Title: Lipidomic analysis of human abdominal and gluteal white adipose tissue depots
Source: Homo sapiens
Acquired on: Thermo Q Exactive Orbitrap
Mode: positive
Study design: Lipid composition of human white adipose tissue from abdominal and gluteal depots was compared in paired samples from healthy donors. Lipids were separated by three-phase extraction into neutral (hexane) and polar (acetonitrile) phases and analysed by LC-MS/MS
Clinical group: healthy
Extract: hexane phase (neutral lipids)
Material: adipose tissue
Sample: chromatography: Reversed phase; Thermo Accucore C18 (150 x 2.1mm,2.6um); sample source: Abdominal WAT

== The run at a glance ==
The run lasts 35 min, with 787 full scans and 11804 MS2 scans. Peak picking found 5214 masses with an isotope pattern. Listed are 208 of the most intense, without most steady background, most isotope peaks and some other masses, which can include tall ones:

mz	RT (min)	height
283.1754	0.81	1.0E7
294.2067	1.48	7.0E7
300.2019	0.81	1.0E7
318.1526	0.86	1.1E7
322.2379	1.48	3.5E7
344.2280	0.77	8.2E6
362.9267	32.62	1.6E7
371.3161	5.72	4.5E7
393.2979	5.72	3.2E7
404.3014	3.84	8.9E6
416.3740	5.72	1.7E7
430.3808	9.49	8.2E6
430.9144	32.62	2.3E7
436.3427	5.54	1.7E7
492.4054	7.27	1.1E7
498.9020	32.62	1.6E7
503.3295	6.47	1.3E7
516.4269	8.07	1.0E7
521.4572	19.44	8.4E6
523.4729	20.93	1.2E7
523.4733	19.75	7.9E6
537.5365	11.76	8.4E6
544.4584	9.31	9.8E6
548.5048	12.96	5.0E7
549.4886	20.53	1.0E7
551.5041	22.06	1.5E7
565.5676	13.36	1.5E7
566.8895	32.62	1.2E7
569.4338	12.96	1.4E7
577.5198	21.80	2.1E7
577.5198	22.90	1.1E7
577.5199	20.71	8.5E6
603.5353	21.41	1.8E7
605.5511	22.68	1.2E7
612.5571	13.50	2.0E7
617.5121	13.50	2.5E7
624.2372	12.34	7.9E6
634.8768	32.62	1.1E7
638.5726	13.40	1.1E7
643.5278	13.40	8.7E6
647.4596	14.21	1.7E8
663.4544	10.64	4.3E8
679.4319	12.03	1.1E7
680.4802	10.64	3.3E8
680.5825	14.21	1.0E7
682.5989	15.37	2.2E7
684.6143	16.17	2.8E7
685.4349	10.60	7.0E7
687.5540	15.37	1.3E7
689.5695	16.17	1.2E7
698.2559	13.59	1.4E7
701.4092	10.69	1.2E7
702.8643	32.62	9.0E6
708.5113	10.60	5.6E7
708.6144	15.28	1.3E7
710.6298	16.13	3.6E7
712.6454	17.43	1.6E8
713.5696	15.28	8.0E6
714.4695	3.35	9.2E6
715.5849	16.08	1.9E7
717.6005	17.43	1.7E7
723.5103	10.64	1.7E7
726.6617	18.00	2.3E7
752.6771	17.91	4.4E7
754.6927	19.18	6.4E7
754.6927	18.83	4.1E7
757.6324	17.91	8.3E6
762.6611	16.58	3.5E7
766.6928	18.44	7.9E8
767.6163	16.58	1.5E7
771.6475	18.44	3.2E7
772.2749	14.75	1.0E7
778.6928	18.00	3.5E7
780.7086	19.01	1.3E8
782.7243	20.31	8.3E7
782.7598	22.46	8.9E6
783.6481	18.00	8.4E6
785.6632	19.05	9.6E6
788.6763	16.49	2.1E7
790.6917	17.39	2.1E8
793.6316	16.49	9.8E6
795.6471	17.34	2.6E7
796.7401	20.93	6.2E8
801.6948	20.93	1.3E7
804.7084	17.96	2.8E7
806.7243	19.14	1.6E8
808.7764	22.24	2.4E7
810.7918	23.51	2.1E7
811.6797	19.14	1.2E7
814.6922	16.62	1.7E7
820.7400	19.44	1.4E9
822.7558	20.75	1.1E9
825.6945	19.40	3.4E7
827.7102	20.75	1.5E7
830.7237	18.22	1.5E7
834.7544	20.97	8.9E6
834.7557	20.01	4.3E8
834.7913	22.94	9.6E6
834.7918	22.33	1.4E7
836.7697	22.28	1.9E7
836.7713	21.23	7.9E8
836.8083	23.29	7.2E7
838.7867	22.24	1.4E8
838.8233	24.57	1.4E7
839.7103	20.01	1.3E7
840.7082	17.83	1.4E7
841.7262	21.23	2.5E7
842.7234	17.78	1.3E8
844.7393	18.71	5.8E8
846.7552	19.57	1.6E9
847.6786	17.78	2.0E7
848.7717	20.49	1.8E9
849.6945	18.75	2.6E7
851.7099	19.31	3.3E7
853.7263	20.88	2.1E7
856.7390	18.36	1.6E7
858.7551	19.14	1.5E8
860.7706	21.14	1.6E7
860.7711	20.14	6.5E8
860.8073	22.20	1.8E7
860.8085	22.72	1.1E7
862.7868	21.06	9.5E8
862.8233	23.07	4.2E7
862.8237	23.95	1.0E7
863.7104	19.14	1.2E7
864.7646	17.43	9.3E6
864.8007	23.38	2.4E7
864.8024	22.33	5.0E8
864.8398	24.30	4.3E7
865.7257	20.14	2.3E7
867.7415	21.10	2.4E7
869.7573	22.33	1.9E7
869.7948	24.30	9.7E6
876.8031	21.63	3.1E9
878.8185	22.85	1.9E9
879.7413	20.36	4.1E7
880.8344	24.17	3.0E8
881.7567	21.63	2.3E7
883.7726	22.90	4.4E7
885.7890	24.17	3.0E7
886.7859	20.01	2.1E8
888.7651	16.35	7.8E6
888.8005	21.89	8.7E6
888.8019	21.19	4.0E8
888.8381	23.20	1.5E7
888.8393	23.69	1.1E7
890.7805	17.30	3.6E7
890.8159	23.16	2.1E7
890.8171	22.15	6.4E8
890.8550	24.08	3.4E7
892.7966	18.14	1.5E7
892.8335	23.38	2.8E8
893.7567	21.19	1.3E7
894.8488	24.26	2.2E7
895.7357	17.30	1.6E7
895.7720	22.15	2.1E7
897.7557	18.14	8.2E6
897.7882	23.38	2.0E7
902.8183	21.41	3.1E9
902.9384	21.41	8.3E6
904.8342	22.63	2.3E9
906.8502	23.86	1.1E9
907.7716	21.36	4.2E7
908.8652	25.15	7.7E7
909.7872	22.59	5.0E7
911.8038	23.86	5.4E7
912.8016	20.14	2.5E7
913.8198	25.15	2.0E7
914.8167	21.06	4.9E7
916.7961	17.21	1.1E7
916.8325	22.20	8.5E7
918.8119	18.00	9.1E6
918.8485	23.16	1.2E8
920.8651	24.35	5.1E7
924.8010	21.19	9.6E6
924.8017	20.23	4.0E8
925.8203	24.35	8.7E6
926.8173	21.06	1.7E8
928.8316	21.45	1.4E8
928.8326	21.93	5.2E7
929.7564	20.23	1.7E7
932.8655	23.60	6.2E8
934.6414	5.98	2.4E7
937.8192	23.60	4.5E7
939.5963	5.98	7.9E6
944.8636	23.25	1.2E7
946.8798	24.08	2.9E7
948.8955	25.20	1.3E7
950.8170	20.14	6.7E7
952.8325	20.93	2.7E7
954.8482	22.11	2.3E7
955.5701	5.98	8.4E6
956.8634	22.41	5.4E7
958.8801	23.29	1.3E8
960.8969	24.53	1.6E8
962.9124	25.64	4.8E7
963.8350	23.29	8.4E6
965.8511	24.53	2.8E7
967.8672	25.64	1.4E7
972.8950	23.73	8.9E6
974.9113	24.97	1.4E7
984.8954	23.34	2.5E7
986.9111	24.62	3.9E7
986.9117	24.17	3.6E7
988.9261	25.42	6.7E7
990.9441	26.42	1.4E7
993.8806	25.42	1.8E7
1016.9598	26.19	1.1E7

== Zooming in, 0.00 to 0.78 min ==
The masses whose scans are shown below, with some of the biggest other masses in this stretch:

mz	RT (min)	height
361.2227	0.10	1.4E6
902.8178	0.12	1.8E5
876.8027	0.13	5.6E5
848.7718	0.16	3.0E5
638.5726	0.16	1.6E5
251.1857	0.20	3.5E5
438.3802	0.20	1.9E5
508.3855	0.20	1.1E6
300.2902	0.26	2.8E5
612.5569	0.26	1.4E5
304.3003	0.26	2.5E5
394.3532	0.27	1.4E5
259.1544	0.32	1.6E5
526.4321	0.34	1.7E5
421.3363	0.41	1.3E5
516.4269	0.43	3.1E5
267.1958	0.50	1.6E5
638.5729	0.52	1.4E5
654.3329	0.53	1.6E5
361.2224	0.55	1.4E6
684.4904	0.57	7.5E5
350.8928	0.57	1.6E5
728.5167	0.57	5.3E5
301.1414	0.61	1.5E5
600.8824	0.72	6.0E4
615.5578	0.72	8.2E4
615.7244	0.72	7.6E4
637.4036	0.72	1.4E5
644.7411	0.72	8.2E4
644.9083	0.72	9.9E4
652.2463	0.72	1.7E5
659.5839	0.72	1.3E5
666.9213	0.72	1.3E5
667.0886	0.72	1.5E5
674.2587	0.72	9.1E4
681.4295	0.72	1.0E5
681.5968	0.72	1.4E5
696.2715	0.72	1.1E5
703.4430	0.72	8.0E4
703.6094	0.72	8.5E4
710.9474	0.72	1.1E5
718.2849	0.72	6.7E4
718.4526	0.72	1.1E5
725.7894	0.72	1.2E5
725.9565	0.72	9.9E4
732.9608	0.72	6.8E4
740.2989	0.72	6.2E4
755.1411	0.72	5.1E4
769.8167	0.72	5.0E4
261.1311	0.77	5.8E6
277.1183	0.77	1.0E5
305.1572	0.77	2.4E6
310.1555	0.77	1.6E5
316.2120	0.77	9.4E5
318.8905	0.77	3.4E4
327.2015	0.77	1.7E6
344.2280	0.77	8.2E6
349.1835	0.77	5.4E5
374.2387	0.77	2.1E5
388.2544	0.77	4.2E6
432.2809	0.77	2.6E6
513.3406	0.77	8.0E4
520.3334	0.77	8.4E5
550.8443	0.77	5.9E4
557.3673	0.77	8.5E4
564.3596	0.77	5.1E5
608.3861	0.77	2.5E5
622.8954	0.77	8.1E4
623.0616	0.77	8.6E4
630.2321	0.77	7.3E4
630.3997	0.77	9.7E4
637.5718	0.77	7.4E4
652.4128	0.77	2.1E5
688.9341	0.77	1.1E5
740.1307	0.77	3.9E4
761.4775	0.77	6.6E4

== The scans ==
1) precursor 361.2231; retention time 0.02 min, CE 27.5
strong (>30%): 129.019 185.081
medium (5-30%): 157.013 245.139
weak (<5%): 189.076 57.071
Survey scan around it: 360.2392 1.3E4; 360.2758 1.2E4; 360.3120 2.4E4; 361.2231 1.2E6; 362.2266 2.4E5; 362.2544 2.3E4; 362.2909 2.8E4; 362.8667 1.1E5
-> C18H32O7, seen as [M+H]+. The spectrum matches Tributyl citrate, C(CC)COC(=O)C(O)(CC(=O)OCCCC)CC(=O)OCCCC (MSI level 2).
Peak assignments:
  185.081 C9H13O4+
  157.013 C6H5O5+
  129.019 C5H5O4+
  57.071 C4H9+ (piece *CCCC)

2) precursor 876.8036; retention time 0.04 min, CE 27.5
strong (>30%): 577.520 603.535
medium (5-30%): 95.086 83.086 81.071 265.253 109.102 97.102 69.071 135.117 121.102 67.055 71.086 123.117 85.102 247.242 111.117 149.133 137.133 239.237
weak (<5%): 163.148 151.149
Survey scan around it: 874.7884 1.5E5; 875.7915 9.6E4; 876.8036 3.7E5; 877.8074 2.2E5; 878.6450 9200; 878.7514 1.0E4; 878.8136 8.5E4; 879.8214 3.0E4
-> Level 3: TG 52:2 | C55H102O6 | [M+NH4]+.
Peak assignments:
  577.520 C37H69O4+
  247.242 C18H31+
  239.237 C16H31O+
  149.133 C11H17+
  137.133 C10H17+
  111.117 C8H15+
  109.102 C8H13+
  97.102 C7H13+
  95.086 C7H11+
  85.102 C6H13+
  83.086 C6H11+
  81.071 C6H9+
  71.086 C5H11+
  69.071 C5H9+
  67.055 C5H7+

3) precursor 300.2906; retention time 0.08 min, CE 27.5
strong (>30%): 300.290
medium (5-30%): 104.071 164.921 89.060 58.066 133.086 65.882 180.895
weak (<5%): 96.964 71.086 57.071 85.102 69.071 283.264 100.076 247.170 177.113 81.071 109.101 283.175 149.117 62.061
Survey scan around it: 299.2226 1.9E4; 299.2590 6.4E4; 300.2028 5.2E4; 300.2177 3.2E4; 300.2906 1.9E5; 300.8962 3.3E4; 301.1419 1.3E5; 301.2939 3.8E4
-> The ion is C18H38NO2+. Confidence 0.99.
Peak assignments:
  300.290 precursor
  283.264 C18H35O2+
  109.101 C8H13+
  104.071 C4H10NO2+
  100.076 C5H10NO+
  85.102 C6H13+
  81.071 C6H9+
  71.086 C5H11+
  69.071 C5H9+
  62.061 C2H8NO+
  58.066 C3H8N+
  57.071 C4H9+

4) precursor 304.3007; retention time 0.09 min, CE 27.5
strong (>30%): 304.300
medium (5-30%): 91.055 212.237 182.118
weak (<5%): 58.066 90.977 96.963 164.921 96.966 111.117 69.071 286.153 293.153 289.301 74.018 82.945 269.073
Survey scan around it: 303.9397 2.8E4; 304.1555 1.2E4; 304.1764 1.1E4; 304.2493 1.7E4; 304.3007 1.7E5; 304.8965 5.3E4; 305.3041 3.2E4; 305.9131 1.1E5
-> Benzododecinium, CCCCCCCCCCCC[N+](C)(C)Cc1ccccc1 or a close isomer (C21H38N, [M]+). Confidence 0.97. Likely class: Benzene and substituted derivatives.
Peak assignments:
  304.300 precursor
  212.237 C14H30N+
  111.117 C8H15+
  91.055 C7H7+
  69.071 C5H9+
  58.066 C3H8N+

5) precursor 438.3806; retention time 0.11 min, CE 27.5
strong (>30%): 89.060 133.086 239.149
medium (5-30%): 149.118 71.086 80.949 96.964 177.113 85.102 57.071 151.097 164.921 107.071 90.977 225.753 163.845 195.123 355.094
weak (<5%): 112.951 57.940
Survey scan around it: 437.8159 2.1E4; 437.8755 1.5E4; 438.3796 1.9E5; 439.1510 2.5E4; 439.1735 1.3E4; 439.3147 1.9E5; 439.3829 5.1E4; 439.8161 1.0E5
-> C23H52NO6+; most likely C23H48O6 as [M+NH4]+. No structure assigned. Confidence 0.93. Likely class: Organooxygen compounds.
Peak assignments:
  239.149 C10H23O6+
  195.123 C8H19O5+
  151.097 C6H15O4+
  149.118 C7H17O3+
  107.071 C4H11O3+
  85.102 C6H13+
  71.086 C5H11+
  57.071 C4H9+

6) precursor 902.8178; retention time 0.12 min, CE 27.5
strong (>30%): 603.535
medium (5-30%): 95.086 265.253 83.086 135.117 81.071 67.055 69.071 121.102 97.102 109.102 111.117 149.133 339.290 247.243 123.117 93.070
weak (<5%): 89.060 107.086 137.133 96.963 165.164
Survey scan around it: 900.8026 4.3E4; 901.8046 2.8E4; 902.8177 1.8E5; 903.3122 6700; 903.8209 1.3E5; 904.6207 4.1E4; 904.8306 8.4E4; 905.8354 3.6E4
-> [M+NH4]+ of TG 54:3, C57H104O6 (rule-based lipid annotation).
Peak assignments:
  603.535 C39H71O4+
  265.253 C18H33O+
  247.243 C18H31+
  149.133 C11H17+
  111.117 C8H15+
  109.102 C8H13+
  107.086 C8H11+
  97.102 C7H13+
  95.086 C7H11+
  93.070 C7H9+
  83.086 C6H11+
  81.071 C6H9+
  69.071 C5H9+
  67.055 C5H7+

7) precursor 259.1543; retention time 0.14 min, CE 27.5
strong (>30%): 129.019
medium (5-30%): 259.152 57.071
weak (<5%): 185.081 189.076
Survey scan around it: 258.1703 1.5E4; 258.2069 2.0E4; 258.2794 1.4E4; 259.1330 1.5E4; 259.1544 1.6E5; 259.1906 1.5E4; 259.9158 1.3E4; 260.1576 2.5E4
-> C13H23O5+; most likely C13H22O5 as [M+H]+. No structure assigned. Confidence 0.97. Likely class: Keto acids and derivatives.
Chance of each structure for C13H22O5 [M+H]+:
  bis(2-methylpropyl) 3-oxopentanedioate, CC(C)COC(=O)CC(=O)CC(=O)OCC(C)C (7%)
  dibutyl 3-oxopentanedioate, CCCCOC(=O)CC(=O)CC(=O)OCCCC (7%)
  dibutyl 2-acetylpropanedioate, CCCCOC(=O)C(C(C)=O)C(=O)OCCCC (6%)
  bis(2-methylpropyl) 2-acetylpropanedioate, CC(=O)C(C(=O)OCC(C)C)C(=O)OCC(C)C (5%)
  something else (75%)
Peak assignments:
  129.019 C5H5O4+
  57.071 C4H9+

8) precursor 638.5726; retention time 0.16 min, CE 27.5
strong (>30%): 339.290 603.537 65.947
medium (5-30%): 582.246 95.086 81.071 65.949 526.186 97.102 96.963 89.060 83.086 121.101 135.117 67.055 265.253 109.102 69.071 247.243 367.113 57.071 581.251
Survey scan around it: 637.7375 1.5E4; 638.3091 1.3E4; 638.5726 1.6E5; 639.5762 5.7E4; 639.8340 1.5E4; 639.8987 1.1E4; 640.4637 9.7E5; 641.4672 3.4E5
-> Lipid: DG 18:1_18:1 (C39H72O5, [M+NH4]+).
Peak assignments:
  603.537 C39H71O4+
  339.290 C21H39O3+
  265.253 C18H33O+
  247.243 C18H31+
  109.102 C8H13+
  97.102 C7H13+
  95.086 C7H11+
  83.086 C6H11+
  81.071 C6H9+
  69.071 C5H9+
  67.055 C5H7+
  57.071 C4H9+

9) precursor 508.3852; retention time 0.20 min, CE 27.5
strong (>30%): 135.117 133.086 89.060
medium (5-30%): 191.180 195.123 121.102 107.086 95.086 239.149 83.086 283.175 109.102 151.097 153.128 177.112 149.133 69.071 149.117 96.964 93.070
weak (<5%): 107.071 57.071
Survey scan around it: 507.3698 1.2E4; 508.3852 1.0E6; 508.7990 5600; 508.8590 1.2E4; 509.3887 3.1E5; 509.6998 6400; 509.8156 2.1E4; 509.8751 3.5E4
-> C26H54NO8+; most likely C26H50O8 as [M+NH4]+. No structure assigned. Confidence 0.78.
Peak assignments:
  283.175 C12H27O7+
  239.149 C10H23O6+
  195.123 C8H19O5+
  191.180 C14H23+
  177.112 C8H17O4+
  153.128 C10H17O+
  151.097 C6H15O4+
  149.133 C11H17+
  149.117 C7H17O3+
  133.086 C6H13O3+
  109.102 C8H13+
  107.086 C8H11+
  107.071 C4H11O3+
  95.086 C7H11+
  93.070 C7H9+
  89.060 C4H9O2+
  83.086 C6H11+
  69.071 C5H9+
  57.071 C4H9+

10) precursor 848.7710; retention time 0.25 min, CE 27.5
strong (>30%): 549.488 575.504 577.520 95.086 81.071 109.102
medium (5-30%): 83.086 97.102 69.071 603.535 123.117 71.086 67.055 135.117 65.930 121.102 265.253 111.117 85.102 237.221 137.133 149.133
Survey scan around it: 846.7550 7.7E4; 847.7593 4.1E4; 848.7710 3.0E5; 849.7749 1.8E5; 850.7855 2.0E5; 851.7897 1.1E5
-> Lipid: TG 50:2 (C53H98O6, [M+NH4]+). Sum composition; the individual chains are not resolved.
Peak assignments:
  577.520 C37H69O4+
  575.504 C37H67O4+
  549.488 C35H65O4+
  149.133 C11H17+
  137.133 C10H17+
  111.117 C8H15+
  109.102 C8H13+
  97.102 C7H13+
  95.086 C7H11+
  85.102 C6H13+
  83.086 C6H11+
  81.071 C6H9+
  71.086 C5H11+
  69.071 C5H9+
  67.055 C5H7+

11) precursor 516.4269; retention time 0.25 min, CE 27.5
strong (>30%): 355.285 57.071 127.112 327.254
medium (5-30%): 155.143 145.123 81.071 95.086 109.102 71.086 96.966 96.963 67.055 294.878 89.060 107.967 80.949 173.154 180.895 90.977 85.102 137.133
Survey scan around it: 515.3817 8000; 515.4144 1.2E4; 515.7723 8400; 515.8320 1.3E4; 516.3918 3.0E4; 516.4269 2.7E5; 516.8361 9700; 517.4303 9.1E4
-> C29H58NO6+; most likely C29H54O6 as [M+NH4]+. No structure assigned. Confidence 0.99. Likely class: Glycerolipids.
Peak assignments:
  355.285 C21H39O4+
  327.254 C19H35O4+
  173.154 C10H21O2+
  155.143 C10H19O+
  145.123 C8H17O2+
  137.133 C10H17+
  127.112 C8H15O+
  109.102 C8H13+
  95.086 C7H11+
  85.102 C6H13+
  81.071 C6H9+
  71.086 C5H11+
  67.055 C5H7+
  57.071 C4H9+

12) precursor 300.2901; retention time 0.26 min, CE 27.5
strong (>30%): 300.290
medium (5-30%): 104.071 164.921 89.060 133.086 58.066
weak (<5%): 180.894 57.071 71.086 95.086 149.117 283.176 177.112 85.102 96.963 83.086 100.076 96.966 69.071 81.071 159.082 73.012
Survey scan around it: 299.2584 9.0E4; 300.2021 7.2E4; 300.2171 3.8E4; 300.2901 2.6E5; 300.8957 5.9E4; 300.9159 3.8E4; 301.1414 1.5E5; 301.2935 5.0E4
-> The ion is C18H38NO2+. Confidence 0.99.
Peak assignments:
  300.290 precursor
  104.071 C4H10NO2+
  100.076 C5H10NO+
  95.086 C7H11+
  85.102 C6H13+
  83.086 C6H11+
  81.071 C6H9+
  71.086 C5H11+
  69.071 C5H9+
  58.066 C3H8N+
  57.071 C4H9+

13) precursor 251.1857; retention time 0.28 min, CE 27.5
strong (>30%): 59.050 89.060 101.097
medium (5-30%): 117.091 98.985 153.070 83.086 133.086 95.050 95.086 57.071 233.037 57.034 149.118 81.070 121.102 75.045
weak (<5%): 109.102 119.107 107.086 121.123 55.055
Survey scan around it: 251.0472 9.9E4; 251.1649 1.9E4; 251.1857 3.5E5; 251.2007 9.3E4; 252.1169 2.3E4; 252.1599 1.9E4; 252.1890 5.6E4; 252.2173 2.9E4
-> C12H27O5+; most likely C12H26O5 as [M+H]+. No structure assigned. Confidence 0.98.
Peak assignments:
  149.118 C7H17O3+
  133.086 C6H13O3+
  119.107 C6H15O2+
  117.091 C6H13O2+
  109.102 C8H13+
  107.086 C8H11+
  101.097 C6H13O+
  95.086 C7H11+
  95.050 C6H7O+
  89.060 C4H9O2+
  83.086 C6H11+
  81.070 C6H9+
  75.045 C3H7O2+
  59.050 C3H7O+
  57.071 C4H9+
  57.034 C3H5O+
  55.055 C4H7+

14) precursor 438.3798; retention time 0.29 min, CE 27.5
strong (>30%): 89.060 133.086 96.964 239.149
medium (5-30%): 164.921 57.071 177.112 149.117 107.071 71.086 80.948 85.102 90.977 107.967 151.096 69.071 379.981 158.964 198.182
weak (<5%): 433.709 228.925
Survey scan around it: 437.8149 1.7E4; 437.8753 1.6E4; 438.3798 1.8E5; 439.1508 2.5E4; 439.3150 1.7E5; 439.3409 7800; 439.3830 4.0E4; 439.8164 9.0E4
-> C23H52NO6+; most likely C23H48O6 as [M+NH4]+. No structure assigned. Confidence 0.92. Likely class: Organooxygen compounds.
Peak assignments:
  239.149 C10H23O6+
  151.096 C6H15O4+
  149.117 C7H17O3+
  107.071 C4H11O3+
  85.102 C6H13+
  71.086 C5H11+
  69.071 C5H9+
  57.071 C4H9+

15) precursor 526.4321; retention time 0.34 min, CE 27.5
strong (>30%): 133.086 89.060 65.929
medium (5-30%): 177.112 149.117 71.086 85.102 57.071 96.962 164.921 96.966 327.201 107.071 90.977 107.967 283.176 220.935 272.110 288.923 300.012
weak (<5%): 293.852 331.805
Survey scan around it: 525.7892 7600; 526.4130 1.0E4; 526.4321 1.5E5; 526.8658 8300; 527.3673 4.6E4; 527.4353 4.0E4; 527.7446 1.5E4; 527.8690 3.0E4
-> C27H60NO8+; most likely C27H56O8 as [M+NH4]+. No structure assigned. Confidence 0.92. Likely class: Organooxygen compounds.
Chance of each structure for C27H56O8 [M+NH4]+:
  CCCCCCCCCCCCCOCCOCCOCCOCCOCCOCCOCCO (30%)
  CC(C)CCCCCCCCCCOCCOCCOCCOCCOCCOCCOCCO (7%)
  something else (63%)
Peak assignments:
  283.176 C12H27O7+
  149.117 C7H17O3+
  107.071 C4H11O3+
  85.102 C6H13+
  71.086 C5H11+
  57.071 C4H9+

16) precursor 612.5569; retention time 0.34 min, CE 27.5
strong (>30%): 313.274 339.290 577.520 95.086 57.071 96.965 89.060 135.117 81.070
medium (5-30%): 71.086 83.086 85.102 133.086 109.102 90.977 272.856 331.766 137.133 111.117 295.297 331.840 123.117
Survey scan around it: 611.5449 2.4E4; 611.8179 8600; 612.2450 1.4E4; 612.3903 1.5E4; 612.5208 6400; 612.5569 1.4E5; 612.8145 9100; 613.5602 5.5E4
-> [M+NH4]+ of DG 16:0_18:1, C37H70O5 (rule-based lipid annotation).
Peak assignments:
  577.520 C37H69O4+
  339.290 C21H39O3+
  137.133 C10H17+
  111.117 C8H15+
  109.102 C8H13+
  95.086 C7H11+
  85.102 C6H13+
  83.086 C6H11+
  81.070 C6H9+
  71.086 C5H11+
  57.071 C4H9+

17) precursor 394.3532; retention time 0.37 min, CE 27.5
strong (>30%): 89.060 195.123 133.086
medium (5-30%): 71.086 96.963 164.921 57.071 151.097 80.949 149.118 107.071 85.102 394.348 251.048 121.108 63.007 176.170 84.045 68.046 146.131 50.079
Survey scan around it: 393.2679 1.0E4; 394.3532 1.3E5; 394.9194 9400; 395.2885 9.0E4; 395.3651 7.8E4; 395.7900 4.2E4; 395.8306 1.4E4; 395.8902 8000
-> C21H48NO5+; most likely C21H44O5 as [M+NH4]+. No structure assigned. Confidence 0.93. Likely class: Organooxygen compounds.
Peak assignments:
  195.123 C8H19O5+
  151.097 C6H15O4+
  149.118 C7H17O3+
  107.071 C4H11O3+
  85.102 C6H13+
  71.086 C5H11+
  57.071 C4H9+

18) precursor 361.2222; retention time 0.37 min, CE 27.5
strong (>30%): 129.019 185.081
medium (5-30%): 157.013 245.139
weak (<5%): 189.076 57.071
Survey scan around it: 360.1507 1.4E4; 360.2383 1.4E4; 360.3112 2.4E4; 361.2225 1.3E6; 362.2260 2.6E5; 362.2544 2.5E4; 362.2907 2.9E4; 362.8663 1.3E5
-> C18H32O7, seen as [M+H]+. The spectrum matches Tributyl citrate, OC(CC(=O)OCCCC)(CC(=O)OCCCC)C(=O)OCCCC (MSI level 2). (Carboxylic acids and derivatives).
Peak assignments:
  185.081 C9H13O4+
  157.013 C6H5O5+
  129.019 C5H5O4+
  57.071 C4H9+ (piece *CCCC)

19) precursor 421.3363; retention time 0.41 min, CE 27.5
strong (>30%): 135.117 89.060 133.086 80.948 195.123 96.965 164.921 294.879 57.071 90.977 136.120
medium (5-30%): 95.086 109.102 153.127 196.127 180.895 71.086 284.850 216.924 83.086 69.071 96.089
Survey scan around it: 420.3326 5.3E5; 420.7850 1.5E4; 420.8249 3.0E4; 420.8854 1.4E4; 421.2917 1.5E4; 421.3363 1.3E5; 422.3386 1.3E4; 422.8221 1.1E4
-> C22H46NO6+; most likely C22H42O6 as [M+NH4]+. No structure assigned. What was isolated is the M+1 isotope of that ion. Confidence 0.84.

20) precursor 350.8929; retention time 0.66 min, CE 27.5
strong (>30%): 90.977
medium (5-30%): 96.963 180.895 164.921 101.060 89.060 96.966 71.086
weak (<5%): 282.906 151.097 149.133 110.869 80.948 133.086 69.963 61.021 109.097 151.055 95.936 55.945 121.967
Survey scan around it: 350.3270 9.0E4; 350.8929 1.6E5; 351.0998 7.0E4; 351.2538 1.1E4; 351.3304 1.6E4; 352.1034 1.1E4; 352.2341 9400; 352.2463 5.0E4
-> Likely inorganic or metal-containing ion. Confidence 0.80.

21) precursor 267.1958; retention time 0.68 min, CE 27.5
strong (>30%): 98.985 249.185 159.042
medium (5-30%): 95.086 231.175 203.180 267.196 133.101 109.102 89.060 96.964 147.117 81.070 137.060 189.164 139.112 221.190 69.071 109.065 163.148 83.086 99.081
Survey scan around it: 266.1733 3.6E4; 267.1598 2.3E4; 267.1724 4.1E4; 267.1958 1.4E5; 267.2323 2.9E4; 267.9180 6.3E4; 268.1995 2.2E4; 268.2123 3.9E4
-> The ion is C16H27O3+. Confidence 0.96.
Peak assignments:
  267.196 precursor
  249.185 C16H25O2+
  231.175 C16H23O+
  221.190 C15H25O+
  203.180 C15H23+
  189.164 C14H21+
  163.148 C12H19+
  147.117 C11H15+
  139.112 C9H15O+
  137.060 C8H9O2+
  133.101 C10H13+
  109.102 C8H13+
  109.065 C7H9O+
  99.081 C6H11O+
  95.086 C7H11+
  83.086 C6H11+
  81.070 C6H9+
  69.071 C5H9+

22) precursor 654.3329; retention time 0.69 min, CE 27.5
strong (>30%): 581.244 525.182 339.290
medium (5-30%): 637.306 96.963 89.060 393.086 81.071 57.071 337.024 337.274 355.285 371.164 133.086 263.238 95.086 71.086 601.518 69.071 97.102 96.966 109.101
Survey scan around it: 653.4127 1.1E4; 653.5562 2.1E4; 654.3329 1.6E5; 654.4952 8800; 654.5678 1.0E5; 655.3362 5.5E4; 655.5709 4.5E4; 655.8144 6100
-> Ion formula probably C33H54NO8P2+. This spectrum alone may not be enough to confirm it. Confidence 0.66.
Chance of each structure for C33H50O8P2 [M+NH4]+:
  CC(C)(C)c1ccc(OP2(=O)OCC3(CO2)COP(=O)(Oc2ccc(C(C)(C)C)cc2C(C)(C)C)OC3)c(C(C)(C)C)c1 (34%)
  something else (66%)
Peak assignments:
  637.306 C33H51O8P2+
  581.244 C29H43O8P2+
  525.182 C25H35O8P2+
  355.285 C21H39O4+
  339.290 C21H39O3+
  263.238 C18H31O+
  109.101 C8H13+
  97.102 C7H13+
  95.086 C7H11+
  81.071 C6H9+
  71.086 C5H11+
  69.071 C5H9+
  57.071 C4H9+

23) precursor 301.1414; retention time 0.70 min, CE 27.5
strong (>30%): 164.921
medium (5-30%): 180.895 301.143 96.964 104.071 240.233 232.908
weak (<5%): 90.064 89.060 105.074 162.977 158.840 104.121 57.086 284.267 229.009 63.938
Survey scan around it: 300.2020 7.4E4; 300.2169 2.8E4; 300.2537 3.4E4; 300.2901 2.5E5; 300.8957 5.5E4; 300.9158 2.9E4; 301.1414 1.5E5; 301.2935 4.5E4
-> The ion is C16H22NaO4+. Another ion of the same compound would help confirm this. Some main peaks are unassigned, so the spectrum may be mixed. The spectrum may be mixed.

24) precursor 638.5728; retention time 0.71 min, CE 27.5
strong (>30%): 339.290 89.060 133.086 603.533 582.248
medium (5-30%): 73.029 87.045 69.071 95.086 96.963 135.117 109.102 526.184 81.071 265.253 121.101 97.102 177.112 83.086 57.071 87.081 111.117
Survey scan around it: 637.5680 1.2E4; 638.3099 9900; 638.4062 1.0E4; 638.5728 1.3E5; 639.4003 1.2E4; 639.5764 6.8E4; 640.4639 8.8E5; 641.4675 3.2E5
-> The ion is C39H76NO5+. Confidence 0.97. Likely class: Glycerolipids.
Peak assignments:
  111.117 C8H15+
  109.102 C8H13+
  97.102 C7H13+
  95.086 C7H11+
  87.081 C5H11O+
  87.045 C4H7O2+
  83.086 C6H11+
  81.071 C6H9+
  73.029 C3H5O2+
  69.071 C5H9+
  57.071 C4H9+

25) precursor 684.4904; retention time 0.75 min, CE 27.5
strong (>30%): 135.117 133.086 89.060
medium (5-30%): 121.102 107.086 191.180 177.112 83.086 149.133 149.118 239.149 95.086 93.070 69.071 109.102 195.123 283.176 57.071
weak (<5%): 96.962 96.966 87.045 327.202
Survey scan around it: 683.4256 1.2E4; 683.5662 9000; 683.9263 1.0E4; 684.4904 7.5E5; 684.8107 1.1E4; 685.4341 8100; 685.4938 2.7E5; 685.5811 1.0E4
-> C34H70NO12+; most likely C34H66O12 as [M+NH4]+. No structure assigned. Confidence 0.70.
Chance of each structure for C34H66O12 [M+NH4]+:
  CC(C)CC(C)(C#CC(C)(CC(C)C)OCCOCCOCCOCCOCCO)OCCOCCOCCOCCOCCO (35%)
  something else (65%)
Peak assignments:
  283.176 C12H27O7+
  195.123 C8H19O5+
  191.180 C14H23+
  177.112 C8H17O4+
  149.133 C11H17+
  149.118 C7H17O3+
  133.086 C6H13O3+
  109.102 C8H13+
  107.086 C8H11+
  95.086 C7H11+
  93.070 C7H9+
  89.060 C4H9O2+
  83.086 C6H11+
  69.071 C5H9+
  57.071 C4H9+

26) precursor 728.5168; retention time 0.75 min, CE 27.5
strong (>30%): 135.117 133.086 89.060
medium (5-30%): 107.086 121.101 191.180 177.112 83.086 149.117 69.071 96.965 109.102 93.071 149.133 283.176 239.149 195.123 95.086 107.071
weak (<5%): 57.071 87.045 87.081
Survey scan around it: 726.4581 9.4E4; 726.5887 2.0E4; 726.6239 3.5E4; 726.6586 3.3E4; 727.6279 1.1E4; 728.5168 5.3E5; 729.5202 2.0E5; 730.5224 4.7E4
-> Ion formula probably C36H74NO13+. This spectrum alone may not be enough to confirm it. Confidence 0.81.
Chance of each structure for C36H70O13 [M+NH4]+:
  CCCCCCCCCC(=O)OCCOCCOCCOCCOCCOCCOCCOCCOCCOCCOC(=O)CCCCC (12%)
  CCCCC(CC)C(=O)OCCOCCOCCOCCOCCOCCOCCOCCOCCOCCOC(=O)C(CC)CCCC (8%)
  CCCCCCCC(=O)OCCOCCOCCOCCOCCOCCOCCOCCOCCOCCOC(=O)C(CC)CCCC (4%)
  something else (76%)
Peak assignments:
  283.176 C12H27O7+
  239.149 C10H23O6+
  195.123 C8H19O5+
  191.180 C14H23+
  177.112 C8H17O4+
  149.133 C11H17+
  149.117 C7H17O3+
  133.086 C6H13O3+
  109.102 C8H13+
  107.086 C8H11+
  107.071 C4H11O3+
  95.086 C7H11+
  93.071 C7H9+
  89.060 C4H9O2+
  87.081 C5H11O+
  87.045 C4H7O2+
  83.086 C6H11+
  69.071 C5H9+
  57.071 C4H9+

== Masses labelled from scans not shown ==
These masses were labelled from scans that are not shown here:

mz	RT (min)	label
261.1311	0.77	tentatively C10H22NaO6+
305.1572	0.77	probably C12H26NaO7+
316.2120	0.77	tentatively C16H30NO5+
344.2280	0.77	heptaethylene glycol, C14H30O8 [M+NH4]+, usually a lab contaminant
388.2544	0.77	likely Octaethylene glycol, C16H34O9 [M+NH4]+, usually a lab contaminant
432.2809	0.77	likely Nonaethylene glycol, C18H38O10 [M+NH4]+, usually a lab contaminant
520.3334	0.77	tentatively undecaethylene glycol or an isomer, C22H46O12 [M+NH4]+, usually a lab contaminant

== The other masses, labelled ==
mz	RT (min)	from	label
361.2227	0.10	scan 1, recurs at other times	putatively Tributyl citrate, C18H32O7 [M+H]+, usually a lab contaminant (perhaps background, or a peak's tail)
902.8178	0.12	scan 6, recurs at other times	TG 54:3, C57H104O6 [M+NH4]+ (perhaps background, or a peak's tail)
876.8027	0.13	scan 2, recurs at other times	TG 52:2, C55H102O6 [M+NH4]+ (perhaps background, or a peak's tail)
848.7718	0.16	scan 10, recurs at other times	TG 50:2, C53H98O6 [M+NH4]+ (perhaps background, or a peak's tail)
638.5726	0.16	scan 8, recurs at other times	DG 18:1_18:1, C39H72O5 [M+NH4]+ (perhaps background, or a peak's tail)
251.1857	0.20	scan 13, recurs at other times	probably C12H26O5 [M+H]+ (perhaps background, or a peak's tail)
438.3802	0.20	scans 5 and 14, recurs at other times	probably C23H48O6 [M+NH4]+ (perhaps background, or a peak's tail)
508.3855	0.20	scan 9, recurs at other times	probably C26H50O8 [M+NH4]+ (perhaps background, or a peak's tail)
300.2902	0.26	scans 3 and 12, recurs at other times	C18H38NO2+ (perhaps background, or a peak's tail)
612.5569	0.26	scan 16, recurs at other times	DG 16:0_18:1, C37H70O5 [M+NH4]+ (perhaps background, or a peak's tail)
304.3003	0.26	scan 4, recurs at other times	Benzododecinium or an isomer, C21H38N [M]+, usually a lab contaminant (perhaps background, or a peak's tail)
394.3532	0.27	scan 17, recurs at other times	probably C21H44O5 [M+NH4]+ (perhaps background, or a peak's tail)
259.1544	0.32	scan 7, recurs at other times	probably C13H22O5 [M+H]+ (perhaps background, or a peak's tail)
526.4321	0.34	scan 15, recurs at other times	probably C27H56O8 [M+NH4]+ (perhaps background, or a peak's tail)
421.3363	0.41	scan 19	perhaps an isotope peak of C22H46NO6+
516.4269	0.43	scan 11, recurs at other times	probably C29H54O6 [M+NH4]+ (perhaps background, or a peak's tail)
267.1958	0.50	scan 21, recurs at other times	C16H27O3+ (perhaps background, or a peak's tail)
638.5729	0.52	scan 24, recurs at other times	C39H76NO5+ (perhaps background, or a peak's tail)
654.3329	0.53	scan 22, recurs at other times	tentatively C33H54NO8P2+ (perhaps background, or a peak's tail)
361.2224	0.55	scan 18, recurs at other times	putatively Tributyl citrate, C18H32O7 [M+H]+, usually a lab contaminant (perhaps background, or a peak's tail)
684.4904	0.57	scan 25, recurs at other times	probably C34H66O12 [M+NH4]+ (perhaps background, or a peak's tail)
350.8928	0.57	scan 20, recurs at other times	probably an inorganic or metal-containing ion (perhaps background, or a peak's tail)
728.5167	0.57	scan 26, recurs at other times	tentatively C36H74NO13+ (perhaps background, or a peak's tail)
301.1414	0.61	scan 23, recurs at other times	probably C16H22NaO4+ (the spectrum may be mixed) (perhaps background, or a peak's tail)
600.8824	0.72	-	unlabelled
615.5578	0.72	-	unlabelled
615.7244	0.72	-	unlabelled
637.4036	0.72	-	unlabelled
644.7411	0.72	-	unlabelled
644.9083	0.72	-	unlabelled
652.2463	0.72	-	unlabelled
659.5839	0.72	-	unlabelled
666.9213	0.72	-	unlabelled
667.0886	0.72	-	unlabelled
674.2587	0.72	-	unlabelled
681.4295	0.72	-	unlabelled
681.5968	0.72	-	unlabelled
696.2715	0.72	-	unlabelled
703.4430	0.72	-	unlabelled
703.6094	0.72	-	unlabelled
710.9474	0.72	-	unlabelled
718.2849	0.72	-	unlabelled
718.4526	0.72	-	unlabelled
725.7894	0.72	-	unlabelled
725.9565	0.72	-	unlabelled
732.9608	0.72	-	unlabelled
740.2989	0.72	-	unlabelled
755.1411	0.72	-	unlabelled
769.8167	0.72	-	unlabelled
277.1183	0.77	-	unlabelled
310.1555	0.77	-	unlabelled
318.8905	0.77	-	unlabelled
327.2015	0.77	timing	probably [M+H]+ of the molecule that gives 344.2280 (heptaethylene glycol), usually a lab contaminant
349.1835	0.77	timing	probably [M+Na]+ of the molecule that gives 344.2280 (heptaethylene glycol), usually a lab contaminant
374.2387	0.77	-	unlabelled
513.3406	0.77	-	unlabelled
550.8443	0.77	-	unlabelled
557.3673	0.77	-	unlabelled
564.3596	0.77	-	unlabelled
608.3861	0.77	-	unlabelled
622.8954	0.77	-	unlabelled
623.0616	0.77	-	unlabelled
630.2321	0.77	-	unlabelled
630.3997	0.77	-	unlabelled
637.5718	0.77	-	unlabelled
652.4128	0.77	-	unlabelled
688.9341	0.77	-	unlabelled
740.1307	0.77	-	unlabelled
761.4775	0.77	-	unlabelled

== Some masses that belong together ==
- At 0.77 min, 3 masses probably come from one molecule, heptaethylene glycol (C14H30O8), usually a lab contaminant: 344.2280 [M+NH4]+, 327.2015 [M+H]+ and 349.1835 [M+Na]+.